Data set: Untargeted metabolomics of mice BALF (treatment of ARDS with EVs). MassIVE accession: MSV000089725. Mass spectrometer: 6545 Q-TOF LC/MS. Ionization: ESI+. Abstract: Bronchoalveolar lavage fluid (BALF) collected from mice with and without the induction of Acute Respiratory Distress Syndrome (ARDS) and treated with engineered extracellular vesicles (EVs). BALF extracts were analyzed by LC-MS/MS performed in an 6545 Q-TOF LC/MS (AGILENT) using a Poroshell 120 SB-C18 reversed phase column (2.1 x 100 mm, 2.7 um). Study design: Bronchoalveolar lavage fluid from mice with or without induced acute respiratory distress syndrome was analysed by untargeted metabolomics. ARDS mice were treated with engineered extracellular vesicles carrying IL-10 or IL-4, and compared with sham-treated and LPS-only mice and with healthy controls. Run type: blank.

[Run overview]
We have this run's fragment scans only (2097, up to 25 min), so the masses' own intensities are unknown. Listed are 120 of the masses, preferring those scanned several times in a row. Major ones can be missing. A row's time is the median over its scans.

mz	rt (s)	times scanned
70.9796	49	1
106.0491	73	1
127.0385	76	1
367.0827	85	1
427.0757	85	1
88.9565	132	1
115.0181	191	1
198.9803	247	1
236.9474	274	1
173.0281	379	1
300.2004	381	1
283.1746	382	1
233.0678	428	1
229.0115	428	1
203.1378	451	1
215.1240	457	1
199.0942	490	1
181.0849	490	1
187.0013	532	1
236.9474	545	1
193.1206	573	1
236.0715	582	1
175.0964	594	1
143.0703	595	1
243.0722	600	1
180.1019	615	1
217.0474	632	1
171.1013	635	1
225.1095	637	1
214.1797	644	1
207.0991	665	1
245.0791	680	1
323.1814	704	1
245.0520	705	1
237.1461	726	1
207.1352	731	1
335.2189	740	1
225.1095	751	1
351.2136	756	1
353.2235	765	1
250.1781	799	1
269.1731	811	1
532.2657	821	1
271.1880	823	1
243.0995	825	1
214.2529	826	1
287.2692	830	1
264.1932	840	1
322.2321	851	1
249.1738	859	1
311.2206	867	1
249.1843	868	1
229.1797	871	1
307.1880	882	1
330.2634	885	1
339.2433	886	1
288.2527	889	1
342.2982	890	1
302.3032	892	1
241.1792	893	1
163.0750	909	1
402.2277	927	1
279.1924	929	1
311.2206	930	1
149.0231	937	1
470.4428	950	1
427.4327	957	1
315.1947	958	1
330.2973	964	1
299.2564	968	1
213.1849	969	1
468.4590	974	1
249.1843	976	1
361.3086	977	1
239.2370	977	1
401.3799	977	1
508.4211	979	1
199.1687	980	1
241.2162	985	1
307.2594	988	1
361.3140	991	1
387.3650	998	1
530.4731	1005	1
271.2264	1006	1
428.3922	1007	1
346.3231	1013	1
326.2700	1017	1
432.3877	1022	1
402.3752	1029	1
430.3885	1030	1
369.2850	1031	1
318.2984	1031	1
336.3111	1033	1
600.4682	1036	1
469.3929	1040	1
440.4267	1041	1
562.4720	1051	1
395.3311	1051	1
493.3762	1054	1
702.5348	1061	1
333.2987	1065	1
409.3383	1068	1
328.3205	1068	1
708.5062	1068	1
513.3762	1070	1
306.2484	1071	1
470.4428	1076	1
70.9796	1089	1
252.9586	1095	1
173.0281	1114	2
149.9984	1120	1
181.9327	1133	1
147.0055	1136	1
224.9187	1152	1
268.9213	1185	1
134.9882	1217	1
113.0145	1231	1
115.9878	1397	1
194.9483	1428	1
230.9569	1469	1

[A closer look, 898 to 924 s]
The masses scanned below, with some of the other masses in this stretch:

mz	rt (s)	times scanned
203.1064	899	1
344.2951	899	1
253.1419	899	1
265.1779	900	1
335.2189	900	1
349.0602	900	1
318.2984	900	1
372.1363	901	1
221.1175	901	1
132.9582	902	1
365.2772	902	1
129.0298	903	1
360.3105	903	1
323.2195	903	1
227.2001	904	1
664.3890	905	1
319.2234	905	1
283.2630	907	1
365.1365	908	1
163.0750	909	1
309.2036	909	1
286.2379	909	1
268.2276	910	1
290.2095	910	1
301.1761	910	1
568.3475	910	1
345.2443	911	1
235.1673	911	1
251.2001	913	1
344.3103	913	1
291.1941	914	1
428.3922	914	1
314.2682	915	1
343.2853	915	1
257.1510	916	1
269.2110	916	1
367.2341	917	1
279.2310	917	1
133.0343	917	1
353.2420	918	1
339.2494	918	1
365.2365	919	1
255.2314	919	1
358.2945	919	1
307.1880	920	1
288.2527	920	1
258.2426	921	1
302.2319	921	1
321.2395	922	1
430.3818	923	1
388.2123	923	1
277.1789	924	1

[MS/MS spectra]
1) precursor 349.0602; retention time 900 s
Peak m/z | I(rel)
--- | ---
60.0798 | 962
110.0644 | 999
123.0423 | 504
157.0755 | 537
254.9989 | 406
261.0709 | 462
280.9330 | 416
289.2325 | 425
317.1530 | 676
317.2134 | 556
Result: Fragments with one fitting formula: 60.0798 C3H10N+. No formula scored well. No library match.

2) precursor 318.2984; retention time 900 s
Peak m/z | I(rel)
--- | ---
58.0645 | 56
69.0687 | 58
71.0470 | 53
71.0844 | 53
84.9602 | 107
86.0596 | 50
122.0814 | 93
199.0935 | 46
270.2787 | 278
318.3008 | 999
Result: Fragments with one fitting formula: 122.0814 C4H12NO3+, 86.0596 C4H8NO+, 71.0844 C5H11+, 58.0645 C3H8N+. No formula scored well. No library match.

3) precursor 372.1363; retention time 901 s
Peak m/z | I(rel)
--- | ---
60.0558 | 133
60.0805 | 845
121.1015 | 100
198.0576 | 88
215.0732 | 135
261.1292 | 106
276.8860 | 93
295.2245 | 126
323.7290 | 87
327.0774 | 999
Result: Best ion formula, uncertain: C19H19FN3O4+. Estimated probability 0.58.
Assigned peaks:
- 327.0774: C17H12FN2O4+
- 261.1292: C16H18FO2+
- 198.0576: C9H9FNO3+
- 60.0805: C3H10N+

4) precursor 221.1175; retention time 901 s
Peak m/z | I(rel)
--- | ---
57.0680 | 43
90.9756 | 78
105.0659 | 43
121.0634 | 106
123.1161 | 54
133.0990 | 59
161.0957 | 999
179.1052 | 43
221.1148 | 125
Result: The ion is C13H17O3+. This ion alone may not settle the call. Estimated probability 0.95.
Assigned peaks:
- 161.0957: C11H13O+
- 123.1161: C9H15+

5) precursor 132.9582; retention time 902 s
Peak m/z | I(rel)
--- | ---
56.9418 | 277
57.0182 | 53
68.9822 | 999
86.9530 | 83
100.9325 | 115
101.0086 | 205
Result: Likely inorganic or metal-containing ion. Estimated probability 0.80.

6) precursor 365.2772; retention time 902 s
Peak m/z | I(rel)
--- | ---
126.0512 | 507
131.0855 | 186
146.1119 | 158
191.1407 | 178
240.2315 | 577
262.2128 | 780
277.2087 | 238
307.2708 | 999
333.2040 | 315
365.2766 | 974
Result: Tentatively Lauramidopropyl betaine, CCCCCCCCCCCC(=O)NCCC[N+](C)(C)CC(=O)[O-] or a related isomer (C19H38N2O3, [M+Na]+). Estimated probability 0.57.
Assigned peaks:
- 365.2766: C19H38N2NaO3+ (precursor)
- 307.2708: C17H36N2NaO+
- 262.2128: C15H29NNaO+
- 240.2315: C15H30NO+
- 131.0855: C10H11+

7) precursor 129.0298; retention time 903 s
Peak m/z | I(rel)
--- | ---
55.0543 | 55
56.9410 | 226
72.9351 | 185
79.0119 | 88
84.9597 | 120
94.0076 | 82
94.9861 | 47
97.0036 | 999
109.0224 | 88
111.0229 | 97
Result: Mass differences fit CH4O to 97.0036. Ranked ion formulas (unconfirmed): C4H5N2O3+ 0.32. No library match.

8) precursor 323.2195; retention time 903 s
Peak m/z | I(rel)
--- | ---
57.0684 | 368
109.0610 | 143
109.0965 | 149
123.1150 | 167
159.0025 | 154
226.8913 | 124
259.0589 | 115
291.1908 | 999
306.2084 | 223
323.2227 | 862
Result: Mass differences fit CH4O to 291.1908. No formula scored well. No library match.

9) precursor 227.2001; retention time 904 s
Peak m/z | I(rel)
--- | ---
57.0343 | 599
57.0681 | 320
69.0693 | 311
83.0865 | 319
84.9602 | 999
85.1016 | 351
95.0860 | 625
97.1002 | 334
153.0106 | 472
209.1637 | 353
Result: Best ion formula, uncertain: C14H27O2+. Some main peaks are unassigned, so the spectrum may be mixed.

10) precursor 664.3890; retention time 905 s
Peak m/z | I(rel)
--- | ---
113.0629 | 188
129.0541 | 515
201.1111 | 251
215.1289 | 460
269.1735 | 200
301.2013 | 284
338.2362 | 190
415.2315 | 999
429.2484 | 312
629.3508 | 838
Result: Mass differences fit H2O + NH3 to 629.3508. No formula scored well. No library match.

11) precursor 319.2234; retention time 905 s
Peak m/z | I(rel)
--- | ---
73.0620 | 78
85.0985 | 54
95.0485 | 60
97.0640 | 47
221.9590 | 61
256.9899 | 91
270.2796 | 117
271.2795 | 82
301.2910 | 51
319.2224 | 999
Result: No formula scored well. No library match.

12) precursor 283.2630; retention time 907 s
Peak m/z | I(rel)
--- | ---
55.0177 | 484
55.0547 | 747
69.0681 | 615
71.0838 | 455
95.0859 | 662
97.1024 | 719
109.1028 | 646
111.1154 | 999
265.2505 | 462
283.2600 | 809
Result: Mass differences fit H2O to 265.2505. Fragments with one fitting formula: 97.1024 C7H13+, 95.0859 C7H11+, 55.0547 C4H7+, 55.0177 C3H3O+. No formula scored well. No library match.

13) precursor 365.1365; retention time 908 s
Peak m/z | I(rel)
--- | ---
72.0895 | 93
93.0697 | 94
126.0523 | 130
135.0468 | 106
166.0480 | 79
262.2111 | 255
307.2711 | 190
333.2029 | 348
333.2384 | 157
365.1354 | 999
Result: Fragments with one fitting formula: 93.0697 C7H9+. No formula scored well. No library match.

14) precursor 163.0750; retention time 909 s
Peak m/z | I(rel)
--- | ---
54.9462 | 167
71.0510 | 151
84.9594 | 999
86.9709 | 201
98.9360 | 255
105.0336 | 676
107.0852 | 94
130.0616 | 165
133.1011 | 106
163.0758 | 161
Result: Best ion formula, uncertain: C10H11O2+. This scan alone may not settle the call. Some main peaks are unassigned, so the spectrum may be mixed.

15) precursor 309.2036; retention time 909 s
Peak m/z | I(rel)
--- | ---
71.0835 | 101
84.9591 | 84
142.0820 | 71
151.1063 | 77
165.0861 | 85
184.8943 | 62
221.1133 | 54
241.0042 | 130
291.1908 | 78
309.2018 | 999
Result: Mass differences fit H2O to 291.1908. No formula scored well. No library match.

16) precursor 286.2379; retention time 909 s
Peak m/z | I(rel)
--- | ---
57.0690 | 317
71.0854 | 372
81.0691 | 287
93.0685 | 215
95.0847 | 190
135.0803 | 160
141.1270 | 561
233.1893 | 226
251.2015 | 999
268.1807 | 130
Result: Ion C16H32NO3+, likely [M+NH4]+ of C16H28O3; structure open. Estimated probability 0.94.
Assigned peaks:
- 251.2015: C16H27O2+
- 233.1893: C16H25O+
- 141.1270: C9H17O+
- 135.0803: C9H11O+
- 95.0847: C7H11+
- 81.0691: C6H9+
- 71.0854: C5H11+
- 57.0690: C4H9+

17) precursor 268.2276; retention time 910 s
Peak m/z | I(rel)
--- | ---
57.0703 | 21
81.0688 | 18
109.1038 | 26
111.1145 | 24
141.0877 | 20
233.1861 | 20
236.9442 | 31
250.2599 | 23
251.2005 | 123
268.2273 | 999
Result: Best ion formula, uncertain: C16H30NO2+.

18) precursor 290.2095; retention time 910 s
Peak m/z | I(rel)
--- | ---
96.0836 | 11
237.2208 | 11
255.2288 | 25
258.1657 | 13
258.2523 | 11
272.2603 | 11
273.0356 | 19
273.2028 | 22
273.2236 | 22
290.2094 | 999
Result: Best ion formula, uncertain: C16H29NNaO2+. This ion alone may not settle the call.

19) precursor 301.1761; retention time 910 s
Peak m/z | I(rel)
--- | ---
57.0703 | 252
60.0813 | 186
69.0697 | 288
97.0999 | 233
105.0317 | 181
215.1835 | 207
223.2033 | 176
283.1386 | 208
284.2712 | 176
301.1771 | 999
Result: Fragments with one fitting formula: 69.0697 C5H9+, 60.0813 C3H10N+, 57.0703 C4H9+. No formula scored well. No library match.

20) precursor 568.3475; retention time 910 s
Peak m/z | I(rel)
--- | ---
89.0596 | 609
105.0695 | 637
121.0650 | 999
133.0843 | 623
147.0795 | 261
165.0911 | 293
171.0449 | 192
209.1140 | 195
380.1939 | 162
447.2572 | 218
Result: Fragments with one fitting formula: 89.0596 C4H9O2+. Commonly read as 89.0596 (polyethylene glycol unit), though other structures fit. Ranked ion formulas (unconfirmed): C25H50N3O11+ 0.15. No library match.

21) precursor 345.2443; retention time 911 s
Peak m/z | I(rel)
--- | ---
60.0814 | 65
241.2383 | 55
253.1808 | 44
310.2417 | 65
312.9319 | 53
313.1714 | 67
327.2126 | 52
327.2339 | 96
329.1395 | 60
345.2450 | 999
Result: Best ion formula, uncertain: C22H33O3+.

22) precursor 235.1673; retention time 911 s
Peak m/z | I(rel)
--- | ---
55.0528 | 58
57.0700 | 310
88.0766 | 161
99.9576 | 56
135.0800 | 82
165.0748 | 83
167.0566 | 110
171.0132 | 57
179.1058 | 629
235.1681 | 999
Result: Fragments with one fitting formula: 88.0766 C4H10NO+, 57.0700 C4H9+. No formula scored well. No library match.

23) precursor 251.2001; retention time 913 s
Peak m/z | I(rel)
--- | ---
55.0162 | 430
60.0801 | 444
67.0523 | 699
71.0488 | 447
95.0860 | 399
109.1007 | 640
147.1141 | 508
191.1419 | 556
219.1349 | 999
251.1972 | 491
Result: Fragments with one fitting formula: 95.0860 C7H11+, 60.0801 C3H10N+. No formula scored well. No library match.

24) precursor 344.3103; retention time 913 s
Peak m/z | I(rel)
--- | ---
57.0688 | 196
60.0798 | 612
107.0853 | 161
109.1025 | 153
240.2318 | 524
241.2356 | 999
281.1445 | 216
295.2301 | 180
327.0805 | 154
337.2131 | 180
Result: Fragments with one fitting formula: 109.1025 C8H13+, 107.0853 C8H11+, 60.0798 C3H10N+, 57.0688 C4H9+. No formula scored well. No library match.

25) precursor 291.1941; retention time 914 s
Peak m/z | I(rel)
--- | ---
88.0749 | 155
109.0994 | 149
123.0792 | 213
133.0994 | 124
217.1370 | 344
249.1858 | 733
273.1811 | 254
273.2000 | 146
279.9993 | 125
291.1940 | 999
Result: Elutes with scan 16, and the two masses fit one molecule, C16H28O3, as [M+NH4]+ there and [M+Na]+ here. So this ion is probably C16H28NaO3+.
Assigned peaks:
- 291.1940: C16H28NaO3+ (precursor)
- 273.1811: C16H26NaO2+
- 249.1858: C16H25O2+
- 123.0792: C6H12NaO+

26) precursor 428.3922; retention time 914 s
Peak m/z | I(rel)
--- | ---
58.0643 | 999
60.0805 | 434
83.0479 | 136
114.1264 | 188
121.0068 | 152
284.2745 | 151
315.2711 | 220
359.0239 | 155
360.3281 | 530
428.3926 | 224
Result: Mass differences fit C5H8 to 360.3281. Ranked ion formulas (unconfirmed): C29H50NO+ 0.67. The first would be C29H49NO as [M+H]+. If C29H50NO+: assigned ions: 360.3281 C24H42NO+, 315.2711 C22H35O+, 60.0805 C3H10N+, 58.0643 C3H8N+. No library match.

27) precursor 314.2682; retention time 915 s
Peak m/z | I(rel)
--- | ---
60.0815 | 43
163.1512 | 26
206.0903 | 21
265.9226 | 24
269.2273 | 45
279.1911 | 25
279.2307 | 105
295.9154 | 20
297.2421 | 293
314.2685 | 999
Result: Best ion formula, uncertain: C18H36NO3+. Estimated probability 0.82.
Assigned peaks:
- 314.2685: C18H36NO3+ (precursor)
- 297.2421: C18H33O3+
- 279.2307: C18H31O2+
- 60.0815: C3H10N+

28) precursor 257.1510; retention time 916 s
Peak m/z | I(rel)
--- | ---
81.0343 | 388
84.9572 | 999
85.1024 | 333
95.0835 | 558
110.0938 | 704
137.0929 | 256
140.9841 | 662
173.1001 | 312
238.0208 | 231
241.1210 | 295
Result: The ion is C15H22NaO2+. This ion alone may not settle the call. Some main peaks are unassigned, so the spectrum may be mixed.

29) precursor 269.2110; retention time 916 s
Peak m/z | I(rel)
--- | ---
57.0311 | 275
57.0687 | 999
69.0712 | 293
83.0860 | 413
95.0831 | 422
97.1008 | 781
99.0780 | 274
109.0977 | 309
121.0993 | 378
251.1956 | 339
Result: Best ion formula, uncertain: C16H29O3+.

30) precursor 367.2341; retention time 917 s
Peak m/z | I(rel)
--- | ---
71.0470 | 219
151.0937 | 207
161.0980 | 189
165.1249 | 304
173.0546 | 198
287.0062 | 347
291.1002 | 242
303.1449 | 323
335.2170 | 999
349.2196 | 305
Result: Fragments with one fitting formula: 173.0546 C6H9N2O4+. No formula scored well. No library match.

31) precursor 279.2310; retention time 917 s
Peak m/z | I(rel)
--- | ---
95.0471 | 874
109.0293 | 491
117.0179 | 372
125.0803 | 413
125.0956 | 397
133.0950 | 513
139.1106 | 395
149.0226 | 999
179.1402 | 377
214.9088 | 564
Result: Fragments with one fitting formula: 109.0293 C6H5O2+. No formula scored well. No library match.

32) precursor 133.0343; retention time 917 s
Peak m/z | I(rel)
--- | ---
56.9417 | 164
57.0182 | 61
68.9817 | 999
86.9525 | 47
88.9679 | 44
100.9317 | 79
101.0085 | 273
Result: Probably not a sample metabolite as such: magnesium adduct ion, MgC3H9O4+. Estimated probability 0.74.

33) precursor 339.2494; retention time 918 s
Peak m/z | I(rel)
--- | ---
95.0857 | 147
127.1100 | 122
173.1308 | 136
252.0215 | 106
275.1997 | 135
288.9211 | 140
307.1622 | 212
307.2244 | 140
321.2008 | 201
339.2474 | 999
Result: Mass differences fit CH4O to 307.2244. Fragments with one fitting formula: 95.0857 C7H11+. No formula scored well. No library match.

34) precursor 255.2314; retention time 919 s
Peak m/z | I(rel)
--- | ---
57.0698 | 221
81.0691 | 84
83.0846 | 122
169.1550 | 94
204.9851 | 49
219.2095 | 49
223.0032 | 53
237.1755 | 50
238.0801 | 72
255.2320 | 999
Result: Best ion formula, uncertain: C16H31O2+.

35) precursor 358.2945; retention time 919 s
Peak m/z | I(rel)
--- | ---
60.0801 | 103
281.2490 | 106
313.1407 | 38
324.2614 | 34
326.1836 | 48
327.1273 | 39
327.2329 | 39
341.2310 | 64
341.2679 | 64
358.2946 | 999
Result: Mass differences fit NH3 to 341.2679. Fragments with one fitting formula: 60.0801 C3H10N+. Ranked ion formulas (unconfirmed): C20H40NO4+ 0.38. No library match.

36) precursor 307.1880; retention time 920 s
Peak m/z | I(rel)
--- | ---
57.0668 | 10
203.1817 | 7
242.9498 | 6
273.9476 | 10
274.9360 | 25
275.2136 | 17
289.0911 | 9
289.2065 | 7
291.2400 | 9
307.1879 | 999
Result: The ion is C16H28NaO4+. This ion alone may not settle the call.

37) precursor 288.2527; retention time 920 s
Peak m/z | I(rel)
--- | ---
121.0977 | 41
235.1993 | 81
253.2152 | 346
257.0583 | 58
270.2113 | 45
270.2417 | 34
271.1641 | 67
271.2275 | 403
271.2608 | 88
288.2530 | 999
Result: Best ion formula, uncertain: C16H34NO3+. Estimated probability 0.89.
Assigned peaks:
- 288.2530: C16H34NO3+ (precursor)
- 271.2275: C16H31O3+
- 270.2417: C16H32NO2+
- 253.2152: C16H29O2+

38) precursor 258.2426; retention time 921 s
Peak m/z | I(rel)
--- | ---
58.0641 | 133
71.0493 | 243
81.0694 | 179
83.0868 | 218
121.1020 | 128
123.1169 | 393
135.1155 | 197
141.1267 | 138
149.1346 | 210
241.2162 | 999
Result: The ion is C15H32NO2+. Estimated probability 1.00.
Assigned peaks:
- 241.2162: C15H29O2+
- 141.1267: C9H17O+
- 123.1169: C9H15+
- 121.1020: C9H13+
- 83.0868: C6H11+
- 81.0694: C6H9+
- 71.0493: C4H7O+
- 58.0641: C3H8N+

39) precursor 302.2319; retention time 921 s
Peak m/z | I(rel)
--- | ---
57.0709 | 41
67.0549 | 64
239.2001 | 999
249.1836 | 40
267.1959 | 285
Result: Ion C16H32NO4+, likely [M+NH4]+ of C16H28O4; structure open. Estimated probability 0.86.
Assigned peaks:
- 267.1959: C16H27O3+
- 249.1836: C16H25O2+
- 239.2001: C15H27O2+
- 67.0549: C5H7+
- 57.0709: C4H9+

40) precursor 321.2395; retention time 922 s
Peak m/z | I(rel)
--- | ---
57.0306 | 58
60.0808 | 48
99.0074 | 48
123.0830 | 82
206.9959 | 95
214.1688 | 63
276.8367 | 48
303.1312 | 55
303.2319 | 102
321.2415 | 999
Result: Fragments with one fitting formula: 60.0808 C3H10N+. No formula scored well. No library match.

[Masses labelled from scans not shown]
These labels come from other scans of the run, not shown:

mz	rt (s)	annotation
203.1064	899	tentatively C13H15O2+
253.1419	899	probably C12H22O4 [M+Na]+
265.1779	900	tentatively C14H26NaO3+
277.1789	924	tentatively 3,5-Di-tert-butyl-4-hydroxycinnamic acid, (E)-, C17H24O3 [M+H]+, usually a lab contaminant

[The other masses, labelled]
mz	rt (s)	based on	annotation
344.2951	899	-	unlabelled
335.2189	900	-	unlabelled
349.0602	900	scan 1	unlabelled
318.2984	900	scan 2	unlabelled
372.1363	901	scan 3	tentatively C19H19FN3O4+
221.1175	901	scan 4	probably C13H17O3+
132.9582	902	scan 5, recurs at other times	probably an inorganic or metal-containing ion (perhaps background, or a peak's tail)
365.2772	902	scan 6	tentatively Lauramidopropyl betaine or an isomer, C19H38N2O3 [M+Na]+, usually a lab contaminant
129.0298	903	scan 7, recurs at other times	unlabelled (perhaps background, or a peak's tail)
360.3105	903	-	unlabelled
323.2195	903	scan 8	unlabelled
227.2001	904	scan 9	tentatively C14H27O2+ (the spectrum may be mixed)
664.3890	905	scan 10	unlabelled
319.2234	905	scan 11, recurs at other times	unlabelled (perhaps background, or a peak's tail)
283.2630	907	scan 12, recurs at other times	unlabelled (perhaps background, or a peak's tail)
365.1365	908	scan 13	unlabelled
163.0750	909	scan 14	tentatively C10H11O2+ (the spectrum may be mixed)
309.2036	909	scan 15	unlabelled
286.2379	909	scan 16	probably C16H28O3 [M+NH4]+
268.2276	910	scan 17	tentatively C16H30NO2+
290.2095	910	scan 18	tentatively C16H29NNaO2+
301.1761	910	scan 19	unlabelled
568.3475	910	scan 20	unlabelled
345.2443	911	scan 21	tentatively C22H33O3+
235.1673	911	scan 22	unlabelled
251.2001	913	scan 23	unlabelled
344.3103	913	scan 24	unlabelled
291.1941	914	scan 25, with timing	probably [M+Na]+ of the molecule that gives 286.2379 (C16H28O3)
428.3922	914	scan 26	unlabelled
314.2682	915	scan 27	tentatively C18H36NO3+
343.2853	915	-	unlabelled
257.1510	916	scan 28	probably C15H22NaO2+ (the spectrum may be mixed)
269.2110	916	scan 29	tentatively C16H29O3+
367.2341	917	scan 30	unlabelled
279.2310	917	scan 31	unlabelled
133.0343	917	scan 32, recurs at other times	probably a magnesium adduct ion (perhaps background, or a peak's tail)
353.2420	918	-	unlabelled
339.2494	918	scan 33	unlabelled
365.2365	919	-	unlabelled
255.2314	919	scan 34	tentatively C16H31O2+
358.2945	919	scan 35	unlabelled
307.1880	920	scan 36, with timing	probably [M+Na]+ of the molecule that gives 302.2319 (C16H28O4)
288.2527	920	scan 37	tentatively C16H34NO3+
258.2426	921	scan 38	C15H32NO2+
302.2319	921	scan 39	probably C16H28O4 [M+NH4]+
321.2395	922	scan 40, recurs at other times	unlabelled (perhaps background, or a peak's tail)
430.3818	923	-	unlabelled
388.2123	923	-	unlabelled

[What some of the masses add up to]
- At 909 s, 2 masses probably come from one molecule, C16H28O3: 286.2379 [M+NH4]+ and 291.1941 [M+Na]+.
- At 921 s, 2 masses probably come from one molecule, C16H28O4: 302.2319 [M+NH4]+ and 307.1880 [M+Na]+.